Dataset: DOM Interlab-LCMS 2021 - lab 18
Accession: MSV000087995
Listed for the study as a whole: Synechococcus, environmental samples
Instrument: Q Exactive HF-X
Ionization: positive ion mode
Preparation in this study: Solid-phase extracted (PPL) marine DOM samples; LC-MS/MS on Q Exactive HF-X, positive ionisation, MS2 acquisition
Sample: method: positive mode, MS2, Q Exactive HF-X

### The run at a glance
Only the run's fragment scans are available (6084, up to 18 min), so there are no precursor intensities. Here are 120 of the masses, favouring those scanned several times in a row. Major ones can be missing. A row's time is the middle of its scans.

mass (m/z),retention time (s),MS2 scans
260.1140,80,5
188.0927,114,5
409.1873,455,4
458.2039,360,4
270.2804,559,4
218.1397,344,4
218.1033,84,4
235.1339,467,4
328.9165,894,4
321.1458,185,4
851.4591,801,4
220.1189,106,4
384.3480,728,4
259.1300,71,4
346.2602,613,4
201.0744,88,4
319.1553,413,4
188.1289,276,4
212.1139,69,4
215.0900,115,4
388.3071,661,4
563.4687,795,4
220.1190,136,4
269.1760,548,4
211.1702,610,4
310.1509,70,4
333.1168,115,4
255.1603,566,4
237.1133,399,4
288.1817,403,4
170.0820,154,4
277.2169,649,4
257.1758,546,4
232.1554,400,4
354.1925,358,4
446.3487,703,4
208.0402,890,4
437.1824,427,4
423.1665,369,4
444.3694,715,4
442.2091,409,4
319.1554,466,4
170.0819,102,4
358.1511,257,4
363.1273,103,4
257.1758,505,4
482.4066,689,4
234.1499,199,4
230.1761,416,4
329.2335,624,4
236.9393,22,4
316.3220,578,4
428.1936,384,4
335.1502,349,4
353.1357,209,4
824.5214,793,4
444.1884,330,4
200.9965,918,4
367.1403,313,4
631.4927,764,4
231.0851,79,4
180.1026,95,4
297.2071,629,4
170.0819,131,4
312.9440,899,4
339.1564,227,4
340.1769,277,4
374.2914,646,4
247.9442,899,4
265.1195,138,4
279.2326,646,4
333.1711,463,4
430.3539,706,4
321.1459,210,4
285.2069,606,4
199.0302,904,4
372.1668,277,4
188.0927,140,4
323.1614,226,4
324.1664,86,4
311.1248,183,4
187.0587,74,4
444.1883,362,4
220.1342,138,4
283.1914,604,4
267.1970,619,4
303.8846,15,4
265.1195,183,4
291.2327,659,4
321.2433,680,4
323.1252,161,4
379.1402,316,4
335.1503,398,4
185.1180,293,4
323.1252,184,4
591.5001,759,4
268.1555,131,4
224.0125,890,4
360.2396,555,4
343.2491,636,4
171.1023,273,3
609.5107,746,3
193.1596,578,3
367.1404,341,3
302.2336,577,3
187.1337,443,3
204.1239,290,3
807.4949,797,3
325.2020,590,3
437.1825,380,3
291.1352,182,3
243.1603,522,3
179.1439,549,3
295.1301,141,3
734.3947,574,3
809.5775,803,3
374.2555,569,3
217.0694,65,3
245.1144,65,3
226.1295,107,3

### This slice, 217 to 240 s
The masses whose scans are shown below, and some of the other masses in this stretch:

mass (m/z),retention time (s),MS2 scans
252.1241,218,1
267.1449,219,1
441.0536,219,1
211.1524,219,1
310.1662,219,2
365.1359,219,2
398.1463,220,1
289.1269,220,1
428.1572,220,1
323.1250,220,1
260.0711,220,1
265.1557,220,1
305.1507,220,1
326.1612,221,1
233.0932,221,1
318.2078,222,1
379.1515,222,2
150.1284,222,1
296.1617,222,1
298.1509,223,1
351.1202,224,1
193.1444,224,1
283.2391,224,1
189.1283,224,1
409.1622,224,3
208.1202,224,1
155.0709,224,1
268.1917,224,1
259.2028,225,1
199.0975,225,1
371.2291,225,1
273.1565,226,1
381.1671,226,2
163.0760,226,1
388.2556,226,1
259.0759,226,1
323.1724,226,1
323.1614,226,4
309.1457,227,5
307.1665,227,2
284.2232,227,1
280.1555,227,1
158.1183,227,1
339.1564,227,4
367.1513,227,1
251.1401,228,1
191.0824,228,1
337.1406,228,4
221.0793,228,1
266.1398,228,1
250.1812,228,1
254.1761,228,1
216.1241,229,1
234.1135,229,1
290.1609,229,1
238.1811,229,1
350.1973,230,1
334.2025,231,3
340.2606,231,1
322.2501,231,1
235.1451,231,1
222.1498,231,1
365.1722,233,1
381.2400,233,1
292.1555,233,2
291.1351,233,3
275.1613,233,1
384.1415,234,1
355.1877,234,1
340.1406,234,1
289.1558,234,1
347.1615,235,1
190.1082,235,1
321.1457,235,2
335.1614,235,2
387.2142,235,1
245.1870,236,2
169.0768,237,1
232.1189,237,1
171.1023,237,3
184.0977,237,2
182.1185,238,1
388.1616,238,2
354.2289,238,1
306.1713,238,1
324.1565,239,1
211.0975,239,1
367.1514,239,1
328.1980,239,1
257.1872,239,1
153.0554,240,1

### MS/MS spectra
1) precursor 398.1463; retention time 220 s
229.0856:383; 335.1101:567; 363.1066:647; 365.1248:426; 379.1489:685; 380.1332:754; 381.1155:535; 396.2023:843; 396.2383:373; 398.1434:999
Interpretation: Ion formula probably C18H24NO9+.
Assigned peaks:
229.0856 C14H13O3+
380.1332 C18H22NO8+ (H2O lost)
398.1434 precursor

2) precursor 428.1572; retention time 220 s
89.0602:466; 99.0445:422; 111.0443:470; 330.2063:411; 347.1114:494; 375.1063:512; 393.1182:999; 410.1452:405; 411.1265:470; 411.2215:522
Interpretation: Ion formula probably C19H26NO10+.
Assigned peaks:
89.0602 C4H9O2+
99.0445 C5H7O2+
111.0443 C6H7O2+
393.1182 C19H21O9+ (H2O + NH3 lost)
410.1452 C19H24NO9+ (H2O lost)

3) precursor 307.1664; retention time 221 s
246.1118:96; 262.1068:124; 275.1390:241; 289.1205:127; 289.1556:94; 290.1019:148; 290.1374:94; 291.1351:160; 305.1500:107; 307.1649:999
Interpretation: Ion formula probably C16H23N2O4+.
Assigned peaks:
275.1390 C15H19N2O3+ (CH4O lost)
289.1556 C16H21N2O3+ (H2O lost)
291.1351 C15H19N2O4+ (CH4 lost)
307.1649 precursor

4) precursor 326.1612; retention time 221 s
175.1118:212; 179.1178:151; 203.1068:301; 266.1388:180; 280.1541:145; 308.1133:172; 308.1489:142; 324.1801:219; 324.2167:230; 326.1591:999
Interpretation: C16H24NO6+; most likely C16H23NO6 as [M+H]+. No structure assigned.
Assigned peaks:
175.1118 C12H15O+
203.1068 C13H15O2+
266.1388 C14H20NO4+ (C2H4O2 lost)
280.1541 C15H22NO4+ (CH2O2 lost)
308.1489 C16H22NO5+ (H2O lost)
326.1591 precursor

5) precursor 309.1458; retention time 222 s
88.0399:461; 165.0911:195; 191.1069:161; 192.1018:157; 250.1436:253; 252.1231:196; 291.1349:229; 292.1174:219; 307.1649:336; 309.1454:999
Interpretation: The ion is C15H21N2O5+.
Assigned peaks:
88.0399 C3H6NO2+
165.0911 C10H13O2+
191.1069 C12H15O2+
192.1018 C11H14NO2+
250.1436 C14H20NO3+ (CHNO2 lost)
252.1231 C13H18NO4+ (C2H3NO lost)
291.1349 C15H19N2O4+ (H2O lost)
292.1174 C15H18NO5+ (NH3 lost)
309.1454 precursor

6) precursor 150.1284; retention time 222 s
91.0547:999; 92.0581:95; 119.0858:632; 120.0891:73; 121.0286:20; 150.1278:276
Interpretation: The ion is C10H16N+. Class: Benzene and substituted derivatives.
Assigned peaks:
91.0547 C7H7+ (C3H9N lost)
119.0858 C9H11+ (CH5N lost)
150.1278 precursor

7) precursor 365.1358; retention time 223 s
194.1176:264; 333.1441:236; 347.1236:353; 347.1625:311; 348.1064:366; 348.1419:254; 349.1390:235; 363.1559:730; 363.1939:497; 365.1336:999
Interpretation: Losses from the precursor: H2O to 347.1236. No formula scored well. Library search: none.

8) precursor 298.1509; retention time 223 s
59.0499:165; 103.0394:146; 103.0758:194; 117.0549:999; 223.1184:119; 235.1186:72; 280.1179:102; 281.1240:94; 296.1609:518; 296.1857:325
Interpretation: Ion formula probably C11H24NO8+.
Assigned peaks:
59.0499 C3H7O+
103.0394 C4H7O3+
103.0758 C5H11O2+
117.0549 C5H9O3+
223.1184 C9H19O6+ (C2H5NO2 lost)
235.1186 C10H19O6+ (CH5NO2 lost)
281.1240 C11H21O8+ (NH3 lost)

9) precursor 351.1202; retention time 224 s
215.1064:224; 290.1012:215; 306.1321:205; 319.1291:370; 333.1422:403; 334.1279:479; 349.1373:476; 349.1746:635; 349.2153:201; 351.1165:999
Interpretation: No formula scored well. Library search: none.

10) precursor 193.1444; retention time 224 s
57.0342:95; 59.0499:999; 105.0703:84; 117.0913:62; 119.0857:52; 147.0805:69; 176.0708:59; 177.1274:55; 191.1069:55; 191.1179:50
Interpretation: C9H21O4+; most likely C9H20O4 as [M+H]+. No structure assigned. Class: Organooxygen compounds.
Assigned peaks:
57.0342 C3H5O+
59.0499 C3H7O+
105.0703 C8H9+
117.0913 C6H13O2+ (C3H8O2 lost)

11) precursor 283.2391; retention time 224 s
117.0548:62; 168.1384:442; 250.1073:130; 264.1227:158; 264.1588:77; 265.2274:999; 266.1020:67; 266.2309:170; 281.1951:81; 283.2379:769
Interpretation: Ion formula probably C16H31N2O2+.
Assigned peaks:
168.1384 C10H18NO+
265.2274 C16H29N2O+ (H2O lost)
283.2379 precursor

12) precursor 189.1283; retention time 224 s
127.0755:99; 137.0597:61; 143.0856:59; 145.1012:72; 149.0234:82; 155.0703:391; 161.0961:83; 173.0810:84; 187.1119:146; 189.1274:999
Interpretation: Ion formula probably C13H17O+.

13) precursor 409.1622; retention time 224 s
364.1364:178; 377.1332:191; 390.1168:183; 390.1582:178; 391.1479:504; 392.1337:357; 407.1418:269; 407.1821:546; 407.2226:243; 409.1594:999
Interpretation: No formula scored well. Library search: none.

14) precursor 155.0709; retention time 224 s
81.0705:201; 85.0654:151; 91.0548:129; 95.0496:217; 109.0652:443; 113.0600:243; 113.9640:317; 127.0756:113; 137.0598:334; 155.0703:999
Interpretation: The ion is C8H11O3+.
Assigned peaks:
81.0705 C6H9+ (C2H2O3 lost)
85.0654 C5H9O+ (C3H2O2 lost)
91.0548 C7H7+ (CH2O2 + H2O lost)
95.0496 C6H7O+ (C2H4O2 lost)
109.0652 C7H9O+ (CH2O2 lost)
113.0600 C6H9O2+ (C2H2O lost)
127.0756 C7H11O2+ (CO lost)
137.0598 C8H9O2+ (H2O lost)
155.0703 precursor

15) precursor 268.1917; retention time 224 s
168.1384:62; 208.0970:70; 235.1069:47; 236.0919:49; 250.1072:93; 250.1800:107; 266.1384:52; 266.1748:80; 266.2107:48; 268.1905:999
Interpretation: The ion is C15H26NO3+.

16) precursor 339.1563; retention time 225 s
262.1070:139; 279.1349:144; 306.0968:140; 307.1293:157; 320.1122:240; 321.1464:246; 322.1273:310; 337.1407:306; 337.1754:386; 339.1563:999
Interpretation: C16H23N2O6+; most likely C16H19NO6 as [M+NH4]+. No structure assigned.
Assigned peaks:
262.1070 C14H16NO4+ (C2H7NO2 lost)
279.1349 C14H19N2O4+ (C2H4O2 lost)
307.1293 C15H19N2O5+ (CH4O lost)
321.1464 C16H21N2O5+ (H2O lost)
339.1563 precursor

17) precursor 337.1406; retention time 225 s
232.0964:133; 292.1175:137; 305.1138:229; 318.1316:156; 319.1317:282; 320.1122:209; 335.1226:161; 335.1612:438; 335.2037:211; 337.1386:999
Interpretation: Ion formula probably C16H21N2O6+.
Assigned peaks:
232.0964 C13H14NO3+
292.1175 C15H18NO5+ (CH3NO lost)
305.1138 C15H17N2O5+ (CH4O lost)
319.1317 C16H19N2O5+ (H2O lost)
337.1386 precursor

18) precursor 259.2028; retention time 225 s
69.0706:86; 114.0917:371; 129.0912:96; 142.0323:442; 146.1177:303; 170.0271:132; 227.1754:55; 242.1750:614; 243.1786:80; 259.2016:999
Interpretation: C13H27N2O3+; most likely C13H26N2O3 as [M+H]+. No structure assigned.
Ranked candidates for C13H26N2O3 [M+H]+:
methyl 6-(6-aminohexanoylamino)hexanoate, COC(=O)CCCCCNC(=O)CCCCCN (in silico) 12%
other 88%
Assigned peaks:
69.0706 C5H9+
114.0917 C6H12NO+
129.0912 C7H13O2+
146.1177 C7H16NO2+
227.1754 C12H23N2O2+ (CH4O lost)
242.1750 C13H24NO3+ (NH3 lost)
259.2016 precursor

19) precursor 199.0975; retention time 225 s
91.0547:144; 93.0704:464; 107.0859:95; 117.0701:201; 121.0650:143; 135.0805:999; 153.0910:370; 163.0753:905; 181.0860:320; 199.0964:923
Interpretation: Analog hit: Alyxialactone | CC1C(O)CC2C(CO)C(=O)OCC12 | [M+H]+ | delta -2.0157 | -H2. So [M+H]+ of C10H14O4. The link is tentative.
Assigned peaks:
91.0547 C7H7+
93.0704 C7H9+
107.0859 C8H11+ (C2H4O4 lost)
117.0701 C9H9+
121.0650 C8H9O+ (C2H6O3 lost)
135.0805 C9H11O+ (CH2O2 + H2O lost)
153.0910 C9H13O2+ (CH2O2 lost)
163.0753 C10H11O2+ (2 H2O lost)
181.0860 C10H13O3+ (H2O lost)
199.0964 precursor

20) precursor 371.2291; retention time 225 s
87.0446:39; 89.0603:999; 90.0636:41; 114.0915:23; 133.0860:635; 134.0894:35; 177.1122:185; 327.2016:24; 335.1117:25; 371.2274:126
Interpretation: [M+H]+ of C16H34O9, probably Octaethylene glycol, OCCOCCOCCOCCOCCOCCOCCOCCO. Class: Organooxygen compounds.
Ranked candidates for C16H34O9 [M+H]+:
Octaethylene glycol, OCCOCCOCCOCCOCCOCCOCCOCCO 90%
other 10%
Assigned peaks:
89.0603 C4H9O2+
133.0860 C6H13O3+
177.1122 C8H17O4+
371.2274 precursor

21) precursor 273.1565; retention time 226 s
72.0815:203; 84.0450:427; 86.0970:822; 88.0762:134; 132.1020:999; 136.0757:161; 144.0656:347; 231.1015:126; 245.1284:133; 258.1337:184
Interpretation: Fragments with one fitting formula: 144.0656 C6H10NO3+, 88.0762 C4H10NO+, 86.0970 C5H12N+, 84.0450 C4H6NO+, 72.0815 C4H10N+. Possible markers: 86.0970 (leucine or isoleucine immonium), 84.0450 (glutamate or glutamine fragment). Formula candidates: C11H21N4O4+ 0.27. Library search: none.

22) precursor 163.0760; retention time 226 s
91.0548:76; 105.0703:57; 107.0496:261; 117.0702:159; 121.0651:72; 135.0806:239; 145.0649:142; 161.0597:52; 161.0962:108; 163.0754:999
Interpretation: The ion is C10H11O2+.
Assigned peaks:
91.0548 C7H7+ (C3H4O2 lost)
105.0703 C8H9+ (C2H2O2 lost)
107.0496 C7H7O+ (C3H4O lost)
117.0702 C9H9+ (CH2O2 lost)
121.0651 C8H9O+ (C2H2O lost)
135.0806 C9H11O+ (CO lost)
145.0649 C10H9O+ (H2O lost)
163.0754 precursor

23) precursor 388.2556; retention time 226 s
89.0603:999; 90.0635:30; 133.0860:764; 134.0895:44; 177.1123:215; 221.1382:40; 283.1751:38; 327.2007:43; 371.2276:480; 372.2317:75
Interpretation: Comes out with scan 20, and the two masses fit one molecule, C16H34O9, as [M+H]+ there and [M+NH4]+ here. Octaethylene glycol, OCCOCCOCCOCCOCCOCCOCCOCCO; C16H34O9, [M+NH4]+. No standard was run. Class: Organooxygen compounds.
Ranked candidates for C16H34O9 [M+NH4]+:
Octaethylene glycol, OCCOCCOCCOCCOCCOCCOCCOCCO 91%
other 9%
Assigned peaks:
89.0603 C4H9O2+
133.0860 C6H13O3+
177.1123 C8H17O4+
327.2007 C14H31O8+ (C2H7NO lost)
371.2276 C16H35O9+ (NH3 lost)

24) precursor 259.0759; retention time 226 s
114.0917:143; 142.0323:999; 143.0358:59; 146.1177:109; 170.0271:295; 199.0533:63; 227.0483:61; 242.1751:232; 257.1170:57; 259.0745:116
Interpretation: C10H15N2O4S+; most likely C10H14N2O4S as [M+H]+. No structure assigned. Class: Carboxylic acids and derivatives.
Assigned peaks:
114.0917 C6H12NO+
142.0323 C6H8NOS+
170.0271 C7H8NO2S+ (C3H7NO2 lost)
199.0533 C8H11N2O2S+ (C2H4O2 lost)
227.0483 C9H11N2O3S+ (CH4O lost)
259.0745 precursor

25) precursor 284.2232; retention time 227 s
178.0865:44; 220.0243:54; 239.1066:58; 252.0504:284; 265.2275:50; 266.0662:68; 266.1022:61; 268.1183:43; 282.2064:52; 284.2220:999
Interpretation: Ion formula probably C16H30NO3+.

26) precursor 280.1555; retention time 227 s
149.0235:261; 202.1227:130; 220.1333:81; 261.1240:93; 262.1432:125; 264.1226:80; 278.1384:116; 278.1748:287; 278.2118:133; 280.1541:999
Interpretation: The ion is C15H22NO4+.
Assigned peaks:
149.0235 C8H5O3+
202.1227 C13H16NO+ (C2H6O3 lost)
220.1333 C13H18NO2+ (C2H4O2 lost)
264.1226 C14H18NO4+ (CH4 lost)
280.1541 precursor

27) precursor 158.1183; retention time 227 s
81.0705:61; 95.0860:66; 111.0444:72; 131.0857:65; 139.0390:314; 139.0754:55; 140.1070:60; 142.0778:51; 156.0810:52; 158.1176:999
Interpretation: The ion is C8H16NO2+.

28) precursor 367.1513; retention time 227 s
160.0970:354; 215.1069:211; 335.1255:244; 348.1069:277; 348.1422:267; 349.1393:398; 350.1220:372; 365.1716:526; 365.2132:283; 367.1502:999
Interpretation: Ion formula probably C17H23N2O7+. The call may need more than this one scan.
Assigned peaks:
160.0970 C7H14NO3+
215.1069 C14H15O2+
335.1255 C16H19N2O6+ (CH4O lost)
349.1393 C17H21N2O6+ (H2O lost)
367.1502 precursor

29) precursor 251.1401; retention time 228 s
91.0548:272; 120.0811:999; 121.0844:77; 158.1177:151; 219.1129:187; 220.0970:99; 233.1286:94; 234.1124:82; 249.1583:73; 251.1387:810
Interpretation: The ion is C13H19N2O3+. Class: Carboxylic acids and derivatives.
Assigned peaks:
91.0548 C7H7+
120.0811 C8H10N+
158.1177 C8H16NO2+ (C5H3NO lost)
219.1129 C12H15N2O2+ (CH4O lost)
220.0970 C12H14NO3+ (CH5N lost)
233.1286 C13H17N2O2+ (H2O lost)
234.1124 C13H16NO3+ (NH3 lost)
251.1387 precursor

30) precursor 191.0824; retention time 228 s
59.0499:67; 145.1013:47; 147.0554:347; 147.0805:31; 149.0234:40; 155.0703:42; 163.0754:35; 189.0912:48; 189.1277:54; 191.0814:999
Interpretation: Tentatively 3-(2-Hydroxyethyl)quinazolin-4(3H)-one, O=c1c2ccccc2ncn1CCO or a related isomer (C10H10N2O2, [M+H]+).
Ranked candidates for C10H10N2O2 [M+H]+:
3-(2-Hydroxyethyl)quinazolin-4(3H)-one, O=c1c2ccccc2ncn1CCO 16%
other 84%
Assigned peaks:
59.0499 C3H7O+
147.0554 C8H7N2O+ (C2H4O lost)
191.0814 precursor

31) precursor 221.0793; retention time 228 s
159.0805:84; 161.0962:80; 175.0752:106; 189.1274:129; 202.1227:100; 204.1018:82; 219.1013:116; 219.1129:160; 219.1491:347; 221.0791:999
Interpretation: Appears at about the same time as scan 19, and together they fit one molecule, C10H14O4, as [M+H]+ there and [M+Na]+ here. That would make the ion C10H14NaO4+.

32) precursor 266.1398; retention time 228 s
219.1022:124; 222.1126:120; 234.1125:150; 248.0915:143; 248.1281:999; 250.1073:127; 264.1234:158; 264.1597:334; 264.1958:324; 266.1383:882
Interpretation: The ion is C14H20NO4+.
Assigned peaks:
219.1022 C13H15O3+ (CH5NO lost)
222.1126 C12H16NO3+ (C2H4O lost)
234.1125 C13H16NO3+ (CH4O lost)
248.1281 C14H18NO3+ (H2O lost)
250.1073 C13H16NO4+ (CH4 lost)
266.1383 precursor

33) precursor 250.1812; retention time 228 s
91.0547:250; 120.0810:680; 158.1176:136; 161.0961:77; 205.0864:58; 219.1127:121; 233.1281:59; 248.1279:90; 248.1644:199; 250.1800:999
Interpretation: C15H24NO2+; most likely C15H23NO2 as [M+H]+. No structure assigned.
Assigned peaks:
91.0547 C7H7+
120.0810 C8H10N+
158.1176 C8H16NO2+ (C7H8 lost)
161.0961 C11H13O+ (C4H11NO lost)
250.1800 precursor

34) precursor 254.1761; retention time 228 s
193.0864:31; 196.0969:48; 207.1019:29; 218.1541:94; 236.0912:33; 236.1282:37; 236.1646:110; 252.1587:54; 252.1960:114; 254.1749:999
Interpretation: C14H24NO3+; most likely C14H23NO3 as [M+H]+. No structure assigned.

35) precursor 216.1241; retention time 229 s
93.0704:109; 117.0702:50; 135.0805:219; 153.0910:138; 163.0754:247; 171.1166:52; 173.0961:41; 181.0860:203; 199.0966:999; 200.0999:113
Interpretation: Appears at about the same time as scan 19, and the two masses fit one molecule, C10H14O4, as [M+H]+ there and [M+NH4]+ here. So this ion is probably C10H18NO4+.
Assigned peaks:
93.0704 C7H9+
117.0702 C9H9+
135.0805 C9H11O+
153.0910 C9H13O2+ (CH5NO2 lost)
163.0754 C10H11O2+ (2 H2O + NH3 lost)
181.0860 C10H13O3+ (H2O + NH3 lost)
199.0966 C10H15O4+ (NH3 lost)

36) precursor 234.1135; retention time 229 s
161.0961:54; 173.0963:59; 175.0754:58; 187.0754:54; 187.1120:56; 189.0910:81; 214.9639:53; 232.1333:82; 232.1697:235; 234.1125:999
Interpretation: Ion formula probably C13H16NO3+.
Assigned peaks:
161.0961 C11H13O+ (C2H3NO2 lost)
173.0963 C12H13O+ (CH3NO2 lost)
175.0754 C11H11O2+ (C2H5NO lost)
187.0754 C12H11O2+ (CH5NO lost)
189.0910 C12H13O2+ (CH3NO lost)
234.1125 precursor

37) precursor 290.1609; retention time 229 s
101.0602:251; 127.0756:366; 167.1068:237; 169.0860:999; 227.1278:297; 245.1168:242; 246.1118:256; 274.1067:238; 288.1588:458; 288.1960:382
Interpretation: Ion formula probably C13H24NO6+. The call may need more than this one scan.
Assigned peaks:
101.0602 C5H9O2+
127.0756 C7H11O2+
167.1068 C10H15O2+
169.0860 C9H13O3+
227.1278 C12H19O4+ (CH5NO2 lost)

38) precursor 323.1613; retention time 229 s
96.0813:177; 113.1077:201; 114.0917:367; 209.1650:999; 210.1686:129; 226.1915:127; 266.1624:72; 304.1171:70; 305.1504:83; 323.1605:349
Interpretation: Ion formula probably C16H23N2O5+.
Assigned peaks:
96.0813 C6H10N+
113.1077 C6H13N2+
114.0917 C6H12NO+
209.1650 C12H21N2O+
305.1504 C16H21N2O4+ (H2O lost)
323.1605 precursor

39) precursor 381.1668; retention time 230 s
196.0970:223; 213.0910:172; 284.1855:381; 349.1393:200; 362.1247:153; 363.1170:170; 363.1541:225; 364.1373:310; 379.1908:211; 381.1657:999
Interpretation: Ion formula probably C18H25N2O7+. This scan alone may not settle the call.

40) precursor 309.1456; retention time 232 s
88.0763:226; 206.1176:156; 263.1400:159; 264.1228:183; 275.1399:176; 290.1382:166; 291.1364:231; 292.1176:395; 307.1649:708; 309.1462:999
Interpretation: Ion formula probably C15H21N2O5+.
Assigned peaks:
88.0763 C4H10NO+
206.1176 C12H16NO2+
263.1400 C14H19N2O3+ (CH2O2 lost)
264.1228 C14H18NO4+ (CH3NO lost)
291.1364 C15H19N2O4+ (H2O lost)
292.1176 C15H18NO5+ (NH3 lost)
309.1462 precursor

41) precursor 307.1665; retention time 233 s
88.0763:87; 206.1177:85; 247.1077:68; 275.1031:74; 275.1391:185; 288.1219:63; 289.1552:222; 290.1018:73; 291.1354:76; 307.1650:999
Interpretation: Ion formula probably C16H23N2O4+.
Assigned peaks:
88.0763 C4H10NO+
206.1177 C12H16NO2+
247.1077 C13H15N2O3+ (C3H8O lost)
275.1391 C15H19N2O3+ (CH4O lost)
289.1552 C16H21N2O3+ (H2O lost)
291.1354 C15H19N2O4+ (CH4 lost)
307.1650 precursor

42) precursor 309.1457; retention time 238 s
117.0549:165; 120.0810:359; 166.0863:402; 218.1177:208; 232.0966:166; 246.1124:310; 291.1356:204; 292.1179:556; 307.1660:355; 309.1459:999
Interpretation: Ion formula probably C15H21N2O5+.
Assigned peaks:
117.0549 C5H9O3+
120.0810 C8H10N+
166.0863 C9H12NO2+
218.1177 C13H16NO2+ (C2H5NO3 lost)
232.0966 C13H14NO3+ (C2H7NO2 lost)
246.1124 C14H16NO3+ (CH5NO2 lost)
291.1356 C15H19N2O4+ (H2O lost)
292.1179 C15H18NO5+ (NH3 lost)
309.1459 precursor

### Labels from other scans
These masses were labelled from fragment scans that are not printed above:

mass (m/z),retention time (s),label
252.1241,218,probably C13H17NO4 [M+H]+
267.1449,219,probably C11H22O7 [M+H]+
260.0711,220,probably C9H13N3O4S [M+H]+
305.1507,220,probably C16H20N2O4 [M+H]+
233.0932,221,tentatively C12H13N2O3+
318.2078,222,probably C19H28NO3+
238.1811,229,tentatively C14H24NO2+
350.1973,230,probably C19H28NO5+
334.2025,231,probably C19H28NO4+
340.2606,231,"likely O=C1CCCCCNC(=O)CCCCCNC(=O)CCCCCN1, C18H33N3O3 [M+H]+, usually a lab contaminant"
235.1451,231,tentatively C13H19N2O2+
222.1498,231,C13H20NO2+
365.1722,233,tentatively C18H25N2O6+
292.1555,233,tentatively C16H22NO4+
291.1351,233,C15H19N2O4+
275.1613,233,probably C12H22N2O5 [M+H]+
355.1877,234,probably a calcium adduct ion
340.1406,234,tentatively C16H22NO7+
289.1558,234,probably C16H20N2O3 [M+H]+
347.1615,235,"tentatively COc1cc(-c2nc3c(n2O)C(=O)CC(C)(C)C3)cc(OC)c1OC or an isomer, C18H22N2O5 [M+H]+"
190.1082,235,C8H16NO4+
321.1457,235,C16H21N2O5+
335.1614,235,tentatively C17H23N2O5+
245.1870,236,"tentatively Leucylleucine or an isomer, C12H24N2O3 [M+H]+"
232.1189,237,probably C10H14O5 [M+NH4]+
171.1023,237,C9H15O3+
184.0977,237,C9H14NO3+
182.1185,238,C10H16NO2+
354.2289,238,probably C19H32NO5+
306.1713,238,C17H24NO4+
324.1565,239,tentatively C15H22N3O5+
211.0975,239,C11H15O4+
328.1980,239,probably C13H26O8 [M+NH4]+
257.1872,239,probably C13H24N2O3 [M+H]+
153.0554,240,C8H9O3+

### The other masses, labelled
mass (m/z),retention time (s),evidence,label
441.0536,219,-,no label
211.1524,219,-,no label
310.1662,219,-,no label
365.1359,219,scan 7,no label
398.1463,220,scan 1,tentatively C18H24NO9+
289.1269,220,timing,probably [M+Na]+ of the molecule that gives 267.1449 (C11H22O7)
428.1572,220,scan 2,tentatively C19H26NO10+
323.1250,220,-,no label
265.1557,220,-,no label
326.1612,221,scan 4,probably C16H23NO6 [M+H]+
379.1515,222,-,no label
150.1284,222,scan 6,C10H16N+
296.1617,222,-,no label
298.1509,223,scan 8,tentatively C11H24NO8+
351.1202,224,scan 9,no label
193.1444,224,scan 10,probably C9H20O4 [M+H]+
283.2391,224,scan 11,tentatively C16H31N2O2+
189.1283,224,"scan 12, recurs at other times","tentatively C13H17O+ (perhaps background, or a peak's tail)"
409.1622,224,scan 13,no label
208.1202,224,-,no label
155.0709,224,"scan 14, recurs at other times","C8H11O3+ (perhaps background, or a peak's tail)"
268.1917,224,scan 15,probably C15H26NO3+
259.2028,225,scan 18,probably C13H26N2O3 [M+H]+
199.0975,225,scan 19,probably C10H14O4 [M+H]+
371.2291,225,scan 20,"likely Octaethylene glycol, C16H34O9 [M+H]+, usually a lab contaminant"
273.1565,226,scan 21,no label
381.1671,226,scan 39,tentatively C18H25N2O7+
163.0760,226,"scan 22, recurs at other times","C10H11O2+ (perhaps background, or a peak's tail)"
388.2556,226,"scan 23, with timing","probably [M+NH4]+ of the molecule that gives 371.2291 (likely Octaethylene glycol), usually a lab contaminant"
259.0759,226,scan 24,probably C10H14N2O4S [M+H]+
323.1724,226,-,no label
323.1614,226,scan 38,tentatively C16H23N2O5+
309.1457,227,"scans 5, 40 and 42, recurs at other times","C15H21N2O5+ (perhaps background, or a peak's tail)"
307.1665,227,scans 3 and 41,tentatively C16H23N2O4+
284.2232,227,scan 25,tentatively C16H30NO3+
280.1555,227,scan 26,C15H22NO4+
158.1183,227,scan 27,probably C8H16NO2+
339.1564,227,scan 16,probably C16H19NO6 [M+NH4]+
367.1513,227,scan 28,tentatively C17H23N2O7+
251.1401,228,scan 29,C13H19N2O3+
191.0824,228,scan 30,"tentatively 3-(2-Hydroxyethyl)quinazolin-4(3H)-one or an isomer, C10H10N2O2 [M+H]+"
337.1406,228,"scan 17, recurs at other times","tentatively C16H21N2O6+ (perhaps background, or a peak's tail)"
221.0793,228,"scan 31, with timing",probably [M+Na]+ of the molecule that gives 199.0975 (C10H14O4)
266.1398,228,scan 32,C14H20NO4+
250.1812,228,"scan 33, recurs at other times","probably C15H23NO2 [M+H]+ (perhaps background, or a peak's tail)"
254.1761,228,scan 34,probably C14H23NO3 [M+H]+
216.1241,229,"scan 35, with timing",probably [M+NH4]+ of the molecule that gives 199.0975 (C10H14O4)
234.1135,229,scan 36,tentatively C13H16NO3+
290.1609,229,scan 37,tentatively C13H24NO6+
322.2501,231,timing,"probably [M+H-H2O]+ of the molecule that gives 340.2606 (likely O=C1CCCCCNC(=O)CCCCCNC(=O)CCCCCN1), usually a lab contaminant"
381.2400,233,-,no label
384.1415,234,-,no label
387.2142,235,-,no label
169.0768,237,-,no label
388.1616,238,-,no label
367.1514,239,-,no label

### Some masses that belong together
- At 219 s, 2 masses probably come from one molecule, C11H22O7: 267.1449 [M+H]+ and 289.1269 [M+Na]+.
- At 225 s, 3 masses probably come from one molecule, C10H14O4: 199.0975 [M+H]+, 221.0793 [M+Na]+ and 216.1241 [M+NH4]+.
- At 225 s, 2 masses probably come from one molecule, likely Octaethylene glycol (C16H34O9), usually a lab contaminant: 371.2291 [M+H]+ and 388.2556 [M+NH4]+.
- At 231 s, 2 masses probably come from one molecule, likely O=C1CCCCCNC(=O)CCCCCNC(=O)CCCCCN1 (C18H33N3O3), usually a lab contaminant: 340.2606 [M+H]+ and 322.2501 [M+H-H2O]+.